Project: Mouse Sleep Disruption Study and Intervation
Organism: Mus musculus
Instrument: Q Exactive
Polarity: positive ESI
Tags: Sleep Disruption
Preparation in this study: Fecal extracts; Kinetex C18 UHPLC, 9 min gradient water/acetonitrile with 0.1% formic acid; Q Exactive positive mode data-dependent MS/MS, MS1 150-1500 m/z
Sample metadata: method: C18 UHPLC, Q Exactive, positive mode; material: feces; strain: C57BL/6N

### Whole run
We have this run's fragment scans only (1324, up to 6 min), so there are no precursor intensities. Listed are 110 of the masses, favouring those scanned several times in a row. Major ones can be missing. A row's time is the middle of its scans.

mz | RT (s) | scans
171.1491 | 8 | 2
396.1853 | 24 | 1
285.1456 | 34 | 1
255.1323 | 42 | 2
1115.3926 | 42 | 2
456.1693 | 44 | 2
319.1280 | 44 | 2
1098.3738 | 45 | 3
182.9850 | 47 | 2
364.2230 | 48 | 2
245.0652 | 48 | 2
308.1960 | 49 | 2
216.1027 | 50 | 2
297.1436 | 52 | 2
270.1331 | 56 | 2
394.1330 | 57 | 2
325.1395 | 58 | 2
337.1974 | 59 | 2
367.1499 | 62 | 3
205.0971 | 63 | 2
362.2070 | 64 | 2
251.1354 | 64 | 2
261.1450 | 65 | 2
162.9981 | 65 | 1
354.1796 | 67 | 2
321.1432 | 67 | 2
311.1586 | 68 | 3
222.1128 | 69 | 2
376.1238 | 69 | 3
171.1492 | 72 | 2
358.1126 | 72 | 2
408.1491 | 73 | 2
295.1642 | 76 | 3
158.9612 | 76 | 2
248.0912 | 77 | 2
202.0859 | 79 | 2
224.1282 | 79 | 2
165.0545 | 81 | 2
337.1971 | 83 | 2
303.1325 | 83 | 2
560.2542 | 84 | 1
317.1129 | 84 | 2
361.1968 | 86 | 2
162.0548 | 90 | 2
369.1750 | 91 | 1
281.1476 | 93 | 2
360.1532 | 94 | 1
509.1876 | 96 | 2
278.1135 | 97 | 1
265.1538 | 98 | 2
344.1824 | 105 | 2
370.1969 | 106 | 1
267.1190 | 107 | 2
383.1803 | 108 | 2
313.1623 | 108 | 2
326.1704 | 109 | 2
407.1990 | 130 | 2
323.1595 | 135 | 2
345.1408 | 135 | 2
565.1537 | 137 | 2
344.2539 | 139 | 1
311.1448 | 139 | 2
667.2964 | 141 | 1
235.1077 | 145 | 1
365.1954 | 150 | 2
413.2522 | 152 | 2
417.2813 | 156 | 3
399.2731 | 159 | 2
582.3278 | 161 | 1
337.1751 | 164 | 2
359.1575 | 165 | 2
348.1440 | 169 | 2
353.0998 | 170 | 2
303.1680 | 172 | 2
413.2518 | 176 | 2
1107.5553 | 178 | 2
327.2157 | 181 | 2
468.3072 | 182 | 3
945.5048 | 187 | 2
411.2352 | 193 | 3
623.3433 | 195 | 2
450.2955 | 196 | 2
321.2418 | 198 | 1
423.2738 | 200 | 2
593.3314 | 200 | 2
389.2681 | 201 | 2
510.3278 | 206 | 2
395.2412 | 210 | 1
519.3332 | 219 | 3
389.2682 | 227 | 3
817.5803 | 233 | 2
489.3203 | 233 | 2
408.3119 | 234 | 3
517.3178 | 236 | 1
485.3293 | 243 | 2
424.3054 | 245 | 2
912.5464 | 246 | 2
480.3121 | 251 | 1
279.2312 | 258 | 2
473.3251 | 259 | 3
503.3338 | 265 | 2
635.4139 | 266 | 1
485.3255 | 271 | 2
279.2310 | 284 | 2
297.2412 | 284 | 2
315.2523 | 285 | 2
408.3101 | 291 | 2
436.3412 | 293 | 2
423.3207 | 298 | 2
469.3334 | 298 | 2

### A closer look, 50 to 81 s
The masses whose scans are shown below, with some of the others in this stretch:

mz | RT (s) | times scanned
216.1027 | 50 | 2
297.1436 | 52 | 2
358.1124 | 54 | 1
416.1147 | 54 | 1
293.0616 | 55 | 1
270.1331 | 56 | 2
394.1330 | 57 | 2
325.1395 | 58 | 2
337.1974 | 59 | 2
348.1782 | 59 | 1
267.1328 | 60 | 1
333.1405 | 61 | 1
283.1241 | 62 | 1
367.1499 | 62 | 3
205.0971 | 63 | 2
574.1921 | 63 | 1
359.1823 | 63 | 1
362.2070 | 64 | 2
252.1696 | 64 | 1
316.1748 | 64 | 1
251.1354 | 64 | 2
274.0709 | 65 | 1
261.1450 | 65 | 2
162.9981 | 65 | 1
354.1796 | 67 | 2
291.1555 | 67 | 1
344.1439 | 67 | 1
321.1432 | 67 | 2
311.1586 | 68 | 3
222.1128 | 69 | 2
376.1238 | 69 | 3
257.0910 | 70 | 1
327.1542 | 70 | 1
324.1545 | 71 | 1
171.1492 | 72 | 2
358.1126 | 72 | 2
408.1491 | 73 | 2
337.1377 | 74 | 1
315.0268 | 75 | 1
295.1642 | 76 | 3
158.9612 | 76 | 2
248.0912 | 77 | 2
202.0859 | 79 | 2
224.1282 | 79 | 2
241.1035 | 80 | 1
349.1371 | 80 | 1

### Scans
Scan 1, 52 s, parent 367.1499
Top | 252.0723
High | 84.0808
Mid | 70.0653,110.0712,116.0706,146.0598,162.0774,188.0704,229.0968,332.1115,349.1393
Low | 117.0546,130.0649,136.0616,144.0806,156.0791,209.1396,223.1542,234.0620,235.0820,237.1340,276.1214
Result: [M+H]+ of C17H22N2O7; a weak lead is 1-beta-D-Glucopyranosyl-L-tryptophan, NC(Cc1cn(C2OC(CO)C(O)C(O)C2O)c2ccccc12)C(=O)O or something close to it.
Structure candidates for C17H22N2O7 [M+H]+, most likely first: 16% 1-beta-D-Glucopyranosyl-L-tryptophan, NC(Cc1cn(C2OC(CO)C(O)C(O)C2O)c2ccccc12)C(=O)O; 11% Tryptophan 2-C-mannoside, NC(Cc1c(C2OC(CO)C(O)C(O)C2O)[nH]c2ccccc12)C(=O)O; 73% none of these
Peaks: 349.1393 = C17H21N2O6+ (loss of H2O); 332.1115 = C17H18NO6+ (loss of H2O + NH3); 276.1214 = C15H18NO4+ (loss of C2H5NO3); 252.0723 = C11H12N2O5+•; 235.0820 = C9H15O7+; 234.0620 = C8H12NO7+; 229.0968 = C13H13N2O2+; 188.0704 = C11H10NO2+; 146.0598 = C9H8NO+; 144.0806 = C10H10N+; 130.0649 = C9H8N+; 117.0546 = C5H9O3+; 116.0706 = C5H10NO2+; 84.0808 = C5H10N+; 70.0653 = C4H8N+

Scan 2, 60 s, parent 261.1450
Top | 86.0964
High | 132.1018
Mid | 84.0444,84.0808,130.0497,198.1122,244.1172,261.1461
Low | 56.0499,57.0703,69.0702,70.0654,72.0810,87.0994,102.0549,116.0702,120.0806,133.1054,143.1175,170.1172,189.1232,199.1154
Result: [M+H]+, C11H20N2O5, C(CC(=O)NC(CC(C)C)C(=O)O)C(N)C(=O)O, gamma-Glutamylleucine [level 2] Regioisomers cannot be ruled out by MS2.
Peaks: 261.1461 = C11H21N2O5+ (precursor); 244.1172 = C11H18NO5+ (loss of NH3); 198.1122 = C10H16NO3+ (loss of CH5NO2); 170.1172 = C9H16NO2+ (loss of C2H5NO3); 132.1018 = C6H14NO2+; 130.0497 = C5H8NO3+; 102.0549 = C4H8NO2+; 86.0964 = C5H12N+; 84.0444 = C4H6NO+; 56.0499 = C3H6N+

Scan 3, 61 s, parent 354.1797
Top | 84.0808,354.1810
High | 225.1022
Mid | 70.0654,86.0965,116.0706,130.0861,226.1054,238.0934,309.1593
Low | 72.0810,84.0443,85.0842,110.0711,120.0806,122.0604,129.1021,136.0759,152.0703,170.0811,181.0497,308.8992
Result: Losses from the precursor: CH3NO to 309.1593. Low-mass fragments fit 120.0806 C8H10N+, 116.0706 C5H10NO2+, 86.0965 C5H12N+, 84.0808 C5H10N+, 72.0810 C4H10N+, 70.0654 C4H8N+. Possible markers: 84.0808 (lysine or pipecolate immonium), 70.0654 (proline immonium).

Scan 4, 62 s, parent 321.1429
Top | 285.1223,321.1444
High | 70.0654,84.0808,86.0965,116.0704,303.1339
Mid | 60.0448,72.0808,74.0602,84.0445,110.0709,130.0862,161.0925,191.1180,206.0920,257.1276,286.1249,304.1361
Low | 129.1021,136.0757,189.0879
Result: [M+H]+ of C16H20N2O5; a weak lead is Cc1ncc(CO)c(Cc2nc(C)c(O)c(CO)c2CO)c1O or something close to it.
Structure candidates for C16H20N2O5 [M+H]+, most likely first: 33% Cc1ncc(CO)c(Cc2nc(C)c(O)c(CO)c2CO)c1O; 13% CC1=C(O)C(=CO)C(CO)=CN1Cc1cnc(C)c(O)c1CO; 8% Cc1ncc(CO)c(CO)c1Oc1c(C)ncc(CO)c1CO; 4% Cc1ncc(Cc2nc(C)c(O)c(CO)c2CO)c(CO)c1O; 3% Cc1ncc(COCc2c(CO)cnc(C)c2O)c(CO)c1O; 39% none of these
Peaks: 321.1444 = C16H21N2O5+ (precursor); 303.1339 = C16H19N2O4+ (loss of H2O); 285.1223 = C16H17N2O3+ (loss of 2 H2O); 257.1276 = C15H17N2O2+ (loss of CH2O2 + H2O); 191.1180 = C11H15N2O+; 189.0879 = C7H13N2O4+; 161.0925 = C6H13N2O3+; 136.0757 = C8H10NO+; 130.0862 = C6H12NO2+; 129.1021 = C6H13N2O+; 116.0704 = C5H10NO2+; 86.0965 = C5H12N+; 84.0808 = C5H10N+; 84.0445 = C4H6NO+; 74.0602 = C3H8NO+; 72.0808 = C4H10N+; 70.0654 = C4H8N+; 60.0448 = C2H6NO+

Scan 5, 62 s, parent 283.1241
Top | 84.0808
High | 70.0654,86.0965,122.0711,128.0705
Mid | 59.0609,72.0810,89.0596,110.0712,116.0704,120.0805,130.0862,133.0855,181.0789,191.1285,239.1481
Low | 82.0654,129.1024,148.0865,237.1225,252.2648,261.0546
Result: Low-mass fragments fit 120.0805 C8H10N+, 116.0704 C5H10NO2+, 86.0965 C5H12N+, 84.0808 C5H10N+, 82.0654 C5H8N+, 72.0810 C4H10N+, 70.0654 C4H8N+, 59.0609 C2H7N2+. Possible markers: 120.0805 (phenylalanine immonium), 86.0965 (leucine or isoleucine immonium), 84.0808 (lysine or pipecolate immonium). Ranked ion formulas (unconfirmed): C8H19N4O7+, score 0.38.

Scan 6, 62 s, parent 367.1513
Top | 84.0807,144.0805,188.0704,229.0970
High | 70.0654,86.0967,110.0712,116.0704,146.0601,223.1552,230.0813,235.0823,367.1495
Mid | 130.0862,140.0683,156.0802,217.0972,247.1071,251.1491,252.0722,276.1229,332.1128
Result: Likely formula C17H22N2O7 ([M+H]+, ion C17H23N2O7+).
Structure candidates for C17H22N2O7 [M+H]+, most likely first: 9% 1-beta-D-Glucopyranosyl-L-tryptophan, NC(Cc1cn(C2OC(CO)C(O)C(O)C2O)c2ccccc12)C(=O)O; 6% Tryptophan 2-C-mannoside, NC(Cc1c(C2OC(CO)C(O)C(O)C2O)[nH]c2ccccc12)C(=O)O; 85% none of these
Peaks: 367.1495 = C17H23N2O7+ (precursor); 332.1128 = C17H18NO6+ (loss of H2O + NH3); 276.1229 = C15H18NO4+ (loss of C2H5NO3); 252.0722 = C11H12N2O5+•; 247.1071 = C13H15N2O3+; 235.0823 = C9H15O7+; 230.0813 = C13H12NO3+; 229.0970 = C13H13N2O2+; 223.1552 = C13H21NO2+•; 217.0972 = C12H13N2O2+; 188.0704 = C11H10NO2+; 156.0802 = C11H10N+; 146.0601 = C9H8NO+; 144.0805 = C10H10N+; 130.0862 = C6H12NO2+; 116.0704 = C5H10NO2+; 86.0967 = C5H12N+; 84.0807 = C5H10N+; 70.0654 = C4H8N+

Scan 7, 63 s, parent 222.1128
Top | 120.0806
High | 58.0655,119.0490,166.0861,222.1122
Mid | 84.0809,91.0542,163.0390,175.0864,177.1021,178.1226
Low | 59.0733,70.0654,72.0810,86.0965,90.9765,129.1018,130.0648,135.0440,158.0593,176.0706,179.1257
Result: C12H15NO3, [M+H]+: CCC(=O)NC(Cc1ccccc1)C(=O)O or an isomer (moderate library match).
Peaks: 222.1122 = C12H16NO3+ (precursor); 178.1226 = C11H16NO+ (loss of CO2); 176.0706 = C10H10NO2+ (loss of C2H6O); 166.0861 = C9H12NO2+ (loss of C3H4O); 163.0390 = C9H7O3+ (loss of C3H9N); 158.0593 = C10H8NO+; 135.0440 = C8H7O2+ (loss of C4H9NO); 120.0806 = C8H10N+; 119.0490 = C8H7O+; 91.0542 = C7H7+; 86.0965 = C5H12N+; 84.0809 = C5H10N+; 72.0810 = C4H10N+; 70.0654 = C4H8N+; 58.0655 = C3H8N+

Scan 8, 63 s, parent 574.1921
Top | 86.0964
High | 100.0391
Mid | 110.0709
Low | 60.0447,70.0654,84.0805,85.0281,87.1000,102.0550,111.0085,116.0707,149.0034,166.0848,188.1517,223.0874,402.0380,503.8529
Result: Low-mass fragments fit 116.0707 C5H10NO2+, 100.0391 C4H6NO2+, 86.0964 C5H12N+, 84.0805 C5H10N+, 70.0654 C4H8N+. Possible markers: 86.0964 (leucine or isoleucine immonium).

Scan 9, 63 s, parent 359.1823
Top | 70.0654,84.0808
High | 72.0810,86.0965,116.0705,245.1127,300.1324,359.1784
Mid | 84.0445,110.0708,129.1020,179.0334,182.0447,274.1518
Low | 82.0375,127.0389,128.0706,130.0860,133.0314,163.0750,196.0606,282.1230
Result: Low-mass fragments fit 116.0705 C5H10NO2+, 86.0965 C5H12N+, 84.0808 C5H10N+, 84.0445 C4H6NO+, 72.0810 C4H10N+, 70.0654 C4H8N+. Possible markers: 86.0965 (leucine or isoleucine immonium), 84.0808 (lysine or pipecolate immonium), 84.0445 (glutamate or glutamine fragment).

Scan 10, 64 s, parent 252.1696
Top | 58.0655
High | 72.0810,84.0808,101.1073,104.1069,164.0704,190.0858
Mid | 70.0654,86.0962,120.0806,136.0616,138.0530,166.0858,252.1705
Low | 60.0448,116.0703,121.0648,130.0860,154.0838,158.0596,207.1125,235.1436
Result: Likely formula C13H21N3O2 ([M+H]+, ion C13H22N3O2+).
Peaks: 252.1705 = C13H22N3O2+ (precursor); 235.1436 = C13H19N2O2+ (loss of NH3); 207.1125 = C11H15N2O2+ (loss of C2H7N); 166.0858 = C9H12NO2+ (loss of C4H10N2); 164.0704 = C9H10NO2+ (loss of C4H12N2); 130.0860 = C6H12NO2+; 121.0648 = C8H9O+; 120.0806 = C8H10N+; 116.0703 = C5H10NO2+; 104.1069 = C5H14NO+; 101.1073 = C5H13N2+; 86.0962 = C5H12N+; 84.0808 = C5H10N+; 72.0810 = C4H10N+; 70.0654 = C4H8N+; 60.0448 = C2H6NO+; 58.0655 = C3H8N+

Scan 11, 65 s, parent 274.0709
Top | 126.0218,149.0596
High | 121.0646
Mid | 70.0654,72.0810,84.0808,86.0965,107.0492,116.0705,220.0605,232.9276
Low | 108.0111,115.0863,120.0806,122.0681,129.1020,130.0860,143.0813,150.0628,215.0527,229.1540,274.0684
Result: Low-mass fragments fit 120.0806 C8H10N+, 116.0705 C5H10NO2+, 115.0863 C5H11N2O+, 72.0810 C4H10N+, 70.0654 C4H8N+. Possible markers: 70.0654 (proline immonium).

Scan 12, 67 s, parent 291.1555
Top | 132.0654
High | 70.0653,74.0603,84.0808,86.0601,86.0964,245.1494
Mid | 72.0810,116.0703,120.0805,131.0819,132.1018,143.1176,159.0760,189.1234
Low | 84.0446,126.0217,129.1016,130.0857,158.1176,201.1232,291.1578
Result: Likely formula C12H22N2O6 ([M+H]+, ion C12H23N2O6+).
Peaks: 291.1578 = C12H23N2O6+ (precursor); 245.1494 = C11H21N2O4+ (loss of CH2O2); 201.1232 = C9H17N2O3+ (loss of C3H6O3); 189.1234 = C8H17N2O3+; 159.0760 = C6H11N2O3+; 158.1176 = C8H16NO2+; 143.1176 = C7H15N2O+; 132.1018 = C6H14NO2+; 132.0654 = C5H10NO3+; 131.0819 = C5H11N2O2+; 130.0857 = C6H12NO2+; 129.1016 = C6H13N2O+; 120.0805 = C8H10N+; 116.0703 = C5H10NO2+; 86.0964 = C5H12N+; 86.0601 = C4H8NO+; 84.0808 = C5H10N+; 84.0446 = C4H6NO+; 74.0603 = C3H8NO+; 72.0810 = C4H10N+; 70.0653 = C4H8N+

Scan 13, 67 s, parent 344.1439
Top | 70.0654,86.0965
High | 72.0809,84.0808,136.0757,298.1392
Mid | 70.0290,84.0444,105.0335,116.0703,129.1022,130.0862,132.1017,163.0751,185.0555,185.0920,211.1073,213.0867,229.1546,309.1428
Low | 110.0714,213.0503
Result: Losses from the precursor: CH2O2 to 298.1392. Ranked ion formulas (unconfirmed): C14H22N3O7+, score 0.61. The first would be C14H21N3O7 as [M+H]+. If C14H22N3O7+: assigned product ions: 298.1392 C13H20N3O5+, 229.1546 C11H21N2O3+, 213.0867 C9H13N2O4+, 213.0503 C8H9N2O5+, 211.1073 C10H15N2O3+, 185.0920 C8H13N2O3+, 185.0555 C7H9N2O4+, 163.0751 C10H11O2+, 136.0757 C8H10NO+, 132.1017 C6H14NO2+, 130.0862 C6H12NO2+, 129.1022 C6H13N2O+, 116.0703 C5H10NO2+, 110.0714 C5H8N3+, 105.0335 C7H5O+, 86.0965 C5H12N+, 84.0808 C5H10N+, 84.0444 C4H6NO+, 72.0809 C4H10N+, 70.0654 C4H8N+, 70.0290 C3H4NO+.

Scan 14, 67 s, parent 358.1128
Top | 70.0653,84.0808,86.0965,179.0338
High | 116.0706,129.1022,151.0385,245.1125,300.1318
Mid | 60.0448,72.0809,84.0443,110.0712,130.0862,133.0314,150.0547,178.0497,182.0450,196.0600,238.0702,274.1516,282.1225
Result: Composition C15H20NO9+; not identified further.
Peaks: 238.0702 = C11H12NO5+; 196.0600 = C9H10NO4+; 182.0450 = C8H8NO4+; 179.0338 = C9H7O4+; 178.0497 = C9H8NO3+; 151.0385 = C8H7O3+; 150.0547 = C8H8NO2+; 130.0862 = C6H12NO2+; 116.0706 = C5H10NO2+; 86.0965 = C5H12N+; 84.0808 = C5H10N+; 84.0443 = C4H6NO+; 72.0809 = C4H10N+; 70.0653 = C4H8N+; 60.0448 = C2H6NO+

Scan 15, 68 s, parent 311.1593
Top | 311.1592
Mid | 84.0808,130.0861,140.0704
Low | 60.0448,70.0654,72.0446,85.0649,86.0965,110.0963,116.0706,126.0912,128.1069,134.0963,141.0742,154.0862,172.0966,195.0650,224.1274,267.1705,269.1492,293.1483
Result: Likely formula C15H22N2O5 ([M+H]+, ion C15H23N2O5+).
Structure candidates for C15H22N2O5 [M+H]+, most likely first: 7% COc1cn(CCCCC(NC(C)=O)C(=O)O)c(C)cc1=O (in silico); 3% CCc1c(O)c(=O)ccn1CCCCC(NC(C)=O)C(=O)O (in silico); 90% none of these
Peaks: 311.1592 = C15H23N2O5+ (precursor); 293.1483 = C15H21N2O4+ (loss of H2O); 269.1492 = C13H21N2O4+ (loss of C2H2O); 267.1705 = C14H23N2O3+ (loss of CO2); 224.1274 = C12H18NO3+ (loss of C3H5NO2); 195.0650 = C10H11O4+; 172.0966 = C8H14NO3+; 154.0862 = C8H12NO2+; 140.0704 = C7H10NO2+; 134.0963 = C9H12N+; 130.0861 = C6H12NO2+; 128.1069 = C7H14NO+; 126.0912 = C7H12NO+; 116.0706 = C5H10NO2+; 110.0963 = C7H12N+; 86.0965 = C5H12N+; 85.0649 = C5H9O+; 84.0808 = C5H10N+; 72.0446 = C3H6NO+; 70.0654 = C4H8N+; 60.0448 = C2H6NO+

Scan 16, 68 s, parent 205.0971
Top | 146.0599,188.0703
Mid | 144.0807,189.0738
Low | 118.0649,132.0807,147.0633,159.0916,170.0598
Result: [M+H]+, C11H12N2O2, NC(Cc1c[nH]c2ccccc12)C(=O)O, Tryptophan [level 2] Could also be O=C(O)CNCc1c[nH]c2ccccc12.
Peaks: 188.0703 = C11H10NO2+ (loss of NH3); 170.0598 = C11H8NO+ (loss of H2O + NH3); 159.0916 = C10H11N2+ (loss of CH2O2); 146.0599 = C9H8NO+ (loss of C2H5NO); 144.0807 = C10H10N+ (loss of CH3NO2); 132.0807 = C9H10N+ (loss of C2H3NO2); 118.0649 = C8H8N+ (loss of C3H5NO2)

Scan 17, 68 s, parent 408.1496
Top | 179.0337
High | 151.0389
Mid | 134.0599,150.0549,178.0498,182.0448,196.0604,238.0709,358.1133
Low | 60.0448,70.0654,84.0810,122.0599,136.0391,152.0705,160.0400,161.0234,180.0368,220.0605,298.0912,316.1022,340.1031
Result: Likely formula C16H25NO11 ([M+H]+, ion C16H26NO11+).
Structure candidates for C16H25NO11 [M+H]+, most likely first: 7% COC1(C(=O)O)CC(O)C(NC(C)=O)C(C(OC(C)=O)C(O)COC(C)=O)O1 (in silico); 3% COC1(C(=O)O)CC(OC(C)=O)C(NC(C)=O)C(C(O)C(O)COC(C)=O)O1; 90% none of these
Peaks: 358.1133 = C15H20NO9+; 340.1031 = C15H18NO8+; 298.0912 = C13H16NO7+; 220.0605 = C11H10NO4+; 196.0604 = C9H10NO4+; 182.0448 = C8H8NO4+; 179.0337 = C9H7O4+; 178.0498 = C9H8NO3+; 161.0234 = C9H5O3+; 160.0400 = C9H6NO2+; 152.0705 = C8H10NO2+; 151.0389 = C8H7O3+; 150.0549 = C8H8NO2+; 136.0391 = C7H6NO2+; 134.0599 = C8H8NO+; 122.0599 = C7H8NO+; 84.0810 = C5H10N+; 70.0654 = C4H8N+; 60.0448 = C2H6NO+

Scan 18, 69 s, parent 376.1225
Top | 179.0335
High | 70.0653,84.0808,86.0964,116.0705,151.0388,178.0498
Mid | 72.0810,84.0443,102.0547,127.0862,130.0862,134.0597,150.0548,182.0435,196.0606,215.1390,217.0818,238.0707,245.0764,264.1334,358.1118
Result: Likely formula C15H21NO10 ([M+H]+, ion C15H22NO10+).
Peaks: 358.1118 = C15H20NO9+ (loss of H2O); 238.0707 = C11H12NO5+; 196.0606 = C9H10NO4+; 182.0435 = C8H8NO4+; 179.0335 = C9H7O4+; 178.0498 = C9H8NO3+; 151.0388 = C8H7O3+; 150.0548 = C8H8NO2+; 134.0597 = C8H8NO+; 130.0862 = C6H12NO2+; 116.0705 = C5H10NO2+; 102.0547 = C4H8NO2+; 86.0964 = C5H12N+; 84.0808 = C5H10N+; 84.0443 = C4H6NO+; 72.0810 = C4H10N+; 70.0653 = C4H8N+

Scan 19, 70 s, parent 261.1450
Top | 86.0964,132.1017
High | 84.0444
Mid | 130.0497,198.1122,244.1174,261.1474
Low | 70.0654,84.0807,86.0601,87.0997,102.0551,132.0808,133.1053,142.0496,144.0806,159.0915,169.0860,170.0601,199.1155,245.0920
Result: Neutral formula C11H20N2O5 ([M+H]+); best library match gamma-Glutamylleucine, SMILES CC(C)CC(NC(=O)CCC(N)C(=O)O)C(=O)O. Regioisomers cannot be ruled out by MS2.
Peaks: 244.1174 = C11H18NO5+ (loss of NH3); 198.1122 = C10H16NO3+ (loss of CH5NO2); 169.0860 = C9H13O3+ (loss of C2H8N2O2); 142.0496 = C6H8NO3+; 132.1017 = C6H14NO2+; 130.0497 = C5H8NO3+; 102.0551 = C4H8NO2+; 86.0964 = C5H12N+; 86.0601 = C4H8NO+; 84.0444 = C4H6NO+

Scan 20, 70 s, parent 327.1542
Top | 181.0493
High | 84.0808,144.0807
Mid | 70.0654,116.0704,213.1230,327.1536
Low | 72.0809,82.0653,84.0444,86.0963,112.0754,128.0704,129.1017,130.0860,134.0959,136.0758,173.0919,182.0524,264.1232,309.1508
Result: Likely formula C15H22N2O6 ([M+H]+, ion C15H23N2O6+).
Peaks: 327.1536 = C15H23N2O6+ (precursor); 213.1230 = C10H17N2O3+; 181.0493 = C9H9O4+; 144.0807 = C10H10N+; 130.0860 = C6H12NO2+; 116.0704 = C5H10NO2+; 86.0963 = C5H12N+; 84.0808 = C5H10N+; 84.0444 = C4H6NO+; 72.0809 = C4H10N+; 70.0654 = C4H8N+

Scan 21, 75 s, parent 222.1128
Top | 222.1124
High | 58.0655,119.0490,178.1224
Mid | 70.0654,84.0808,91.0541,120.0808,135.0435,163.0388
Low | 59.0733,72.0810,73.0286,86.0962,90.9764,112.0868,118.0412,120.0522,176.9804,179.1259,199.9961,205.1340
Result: Composition C12H16NO3+; not identified further.
Structure candidates for C12H16NO3 [M]+, most likely first: 9% C[N+](C)(C)CC(=O)c1ccc(C(=O)O)cc1 (in silico); 7% C[N+](C)(C)C(C(=O)O)C(=O)c1ccccc1 (in silico); 84% none of these
Peaks: 222.1124 = C12H16NO3+ (precursor); 178.1224 = C11H16NO+ (loss of CO2); 163.0388 = C9H7O3+ (loss of C3H9N); 135.0435 = C8H7O2+ (loss of C4H9NO); 120.0808 = C8H10N+; 119.0490 = C8H7O+; 91.0541 = C7H7+; 86.0962 = C5H12N+; 84.0808 = C5H10N+; 73.0286 = C3H5O2+; 72.0810 = C4H10N+; 70.0654 = C4H8N+; 58.0655 = C3H8N+

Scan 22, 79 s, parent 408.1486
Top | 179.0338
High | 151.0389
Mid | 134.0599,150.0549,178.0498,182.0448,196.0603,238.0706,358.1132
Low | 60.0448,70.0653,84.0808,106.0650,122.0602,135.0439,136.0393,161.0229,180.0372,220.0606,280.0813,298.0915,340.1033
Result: Likely formula C16H25NO11 ([M+H]+, ion C16H26NO11+).
Structure candidates for C16H25NO11 [M+H]+, most likely first: 7% COC1(C(=O)O)CC(O)C(NC(C)=O)C(C(OC(C)=O)C(O)COC(C)=O)O1 (in silico); 3% COC1(C(=O)O)CC(OC(C)=O)C(NC(C)=O)C(C(O)C(O)COC(C)=O)O1; 90% none of these
Peaks: 358.1132 = C15H20NO9+; 340.1033 = C15H18NO8+; 298.0915 = C13H16NO7+; 280.0813 = C13H14NO6+; 220.0606 = C11H10NO4+; 196.0603 = C9H10NO4+; 182.0448 = C8H8NO4+; 179.0338 = C9H7O4+; 178.0498 = C9H8NO3+; 161.0229 = C9H5O3+; 151.0389 = C8H7O3+; 150.0549 = C8H8NO2+; 136.0393 = C7H6NO2+; 135.0439 = C8H7O2+; 134.0599 = C8H8NO+; 122.0602 = C7H8NO+; 106.0650 = C7H8N+; 84.0808 = C5H10N+; 70.0653 = C4H8N+; 60.0448 = C2H6NO+

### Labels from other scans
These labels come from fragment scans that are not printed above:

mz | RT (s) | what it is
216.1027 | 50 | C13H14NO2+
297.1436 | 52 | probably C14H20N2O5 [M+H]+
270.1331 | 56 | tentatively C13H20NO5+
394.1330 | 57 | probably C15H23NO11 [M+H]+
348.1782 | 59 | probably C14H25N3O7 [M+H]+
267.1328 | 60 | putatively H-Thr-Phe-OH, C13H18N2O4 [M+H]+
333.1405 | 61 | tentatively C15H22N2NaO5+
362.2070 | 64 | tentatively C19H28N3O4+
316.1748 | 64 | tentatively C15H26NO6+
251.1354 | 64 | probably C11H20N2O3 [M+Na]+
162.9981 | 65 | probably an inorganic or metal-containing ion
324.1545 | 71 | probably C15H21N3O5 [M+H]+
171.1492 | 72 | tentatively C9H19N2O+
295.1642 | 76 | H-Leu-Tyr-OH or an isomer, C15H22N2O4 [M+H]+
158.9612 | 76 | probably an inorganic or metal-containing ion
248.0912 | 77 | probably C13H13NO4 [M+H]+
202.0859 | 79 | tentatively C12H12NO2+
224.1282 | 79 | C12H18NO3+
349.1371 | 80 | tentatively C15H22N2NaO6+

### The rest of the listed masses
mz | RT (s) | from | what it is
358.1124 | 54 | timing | probably [M+H-2H2O]+ of the molecule that gives 394.1330 (C15H23NO11)
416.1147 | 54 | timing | probably [M+Na]+ of the molecule that gives 394.1330 (C15H23NO11)
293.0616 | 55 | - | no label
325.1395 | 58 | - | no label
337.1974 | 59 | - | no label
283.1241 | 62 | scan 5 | no label
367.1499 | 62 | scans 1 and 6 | tentatively 1-beta-D-Glucopyranosyl-L-tryptophan or an isomer, C17H22N2O7 [M+H]+
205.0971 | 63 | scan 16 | putatively Tryptophan or an isomer, C11H12N2O2 [M+H]+
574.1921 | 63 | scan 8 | no label
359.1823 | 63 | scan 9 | no label
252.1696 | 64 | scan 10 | probably C13H21N3O2 [M+H]+
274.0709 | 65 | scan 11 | no label
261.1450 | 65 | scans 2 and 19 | putatively gamma-Glutamylleucine or an isomer, C11H20N2O5 [M+H]+
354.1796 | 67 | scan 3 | no label
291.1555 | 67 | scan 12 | probably C12H22N2O6 [M+H]+
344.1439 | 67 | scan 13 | no label
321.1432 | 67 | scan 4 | tentatively Cc1ncc(CO)c(Cc2nc(C)c(O)c(CO)c2CO)c1O or an isomer, C16H20N2O5 [M+H]+
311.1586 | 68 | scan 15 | probably C15H22N2O5 [M+H]+
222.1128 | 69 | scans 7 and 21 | tentatively CCC(=O)NC(Cc1ccccc1)C(=O)O or an isomer, C12H15NO3 [M+H]+
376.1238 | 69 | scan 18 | probably C15H21NO10 [M+H]+
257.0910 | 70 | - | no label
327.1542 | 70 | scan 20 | probably C15H22N2O6 [M+H]+
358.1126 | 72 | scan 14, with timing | probably [M+H-H2O]+ of the molecule that gives 376.1238 (C15H21NO10)
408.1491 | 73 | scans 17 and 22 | probably C16H25NO11 [M+H]+
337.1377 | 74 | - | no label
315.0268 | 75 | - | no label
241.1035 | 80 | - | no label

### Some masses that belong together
- At 57 s, 3 masses probably come from one molecule, C15H23NO11: 394.1330 [M+H]+, 416.1147 [M+Na]+ and 358.1124 [M+H-2H2O]+.
- At 69 s, 2 masses probably come from one molecule, C15H21NO10: 376.1238 [M+H]+ and 358.1126 [M+H-H2O]+.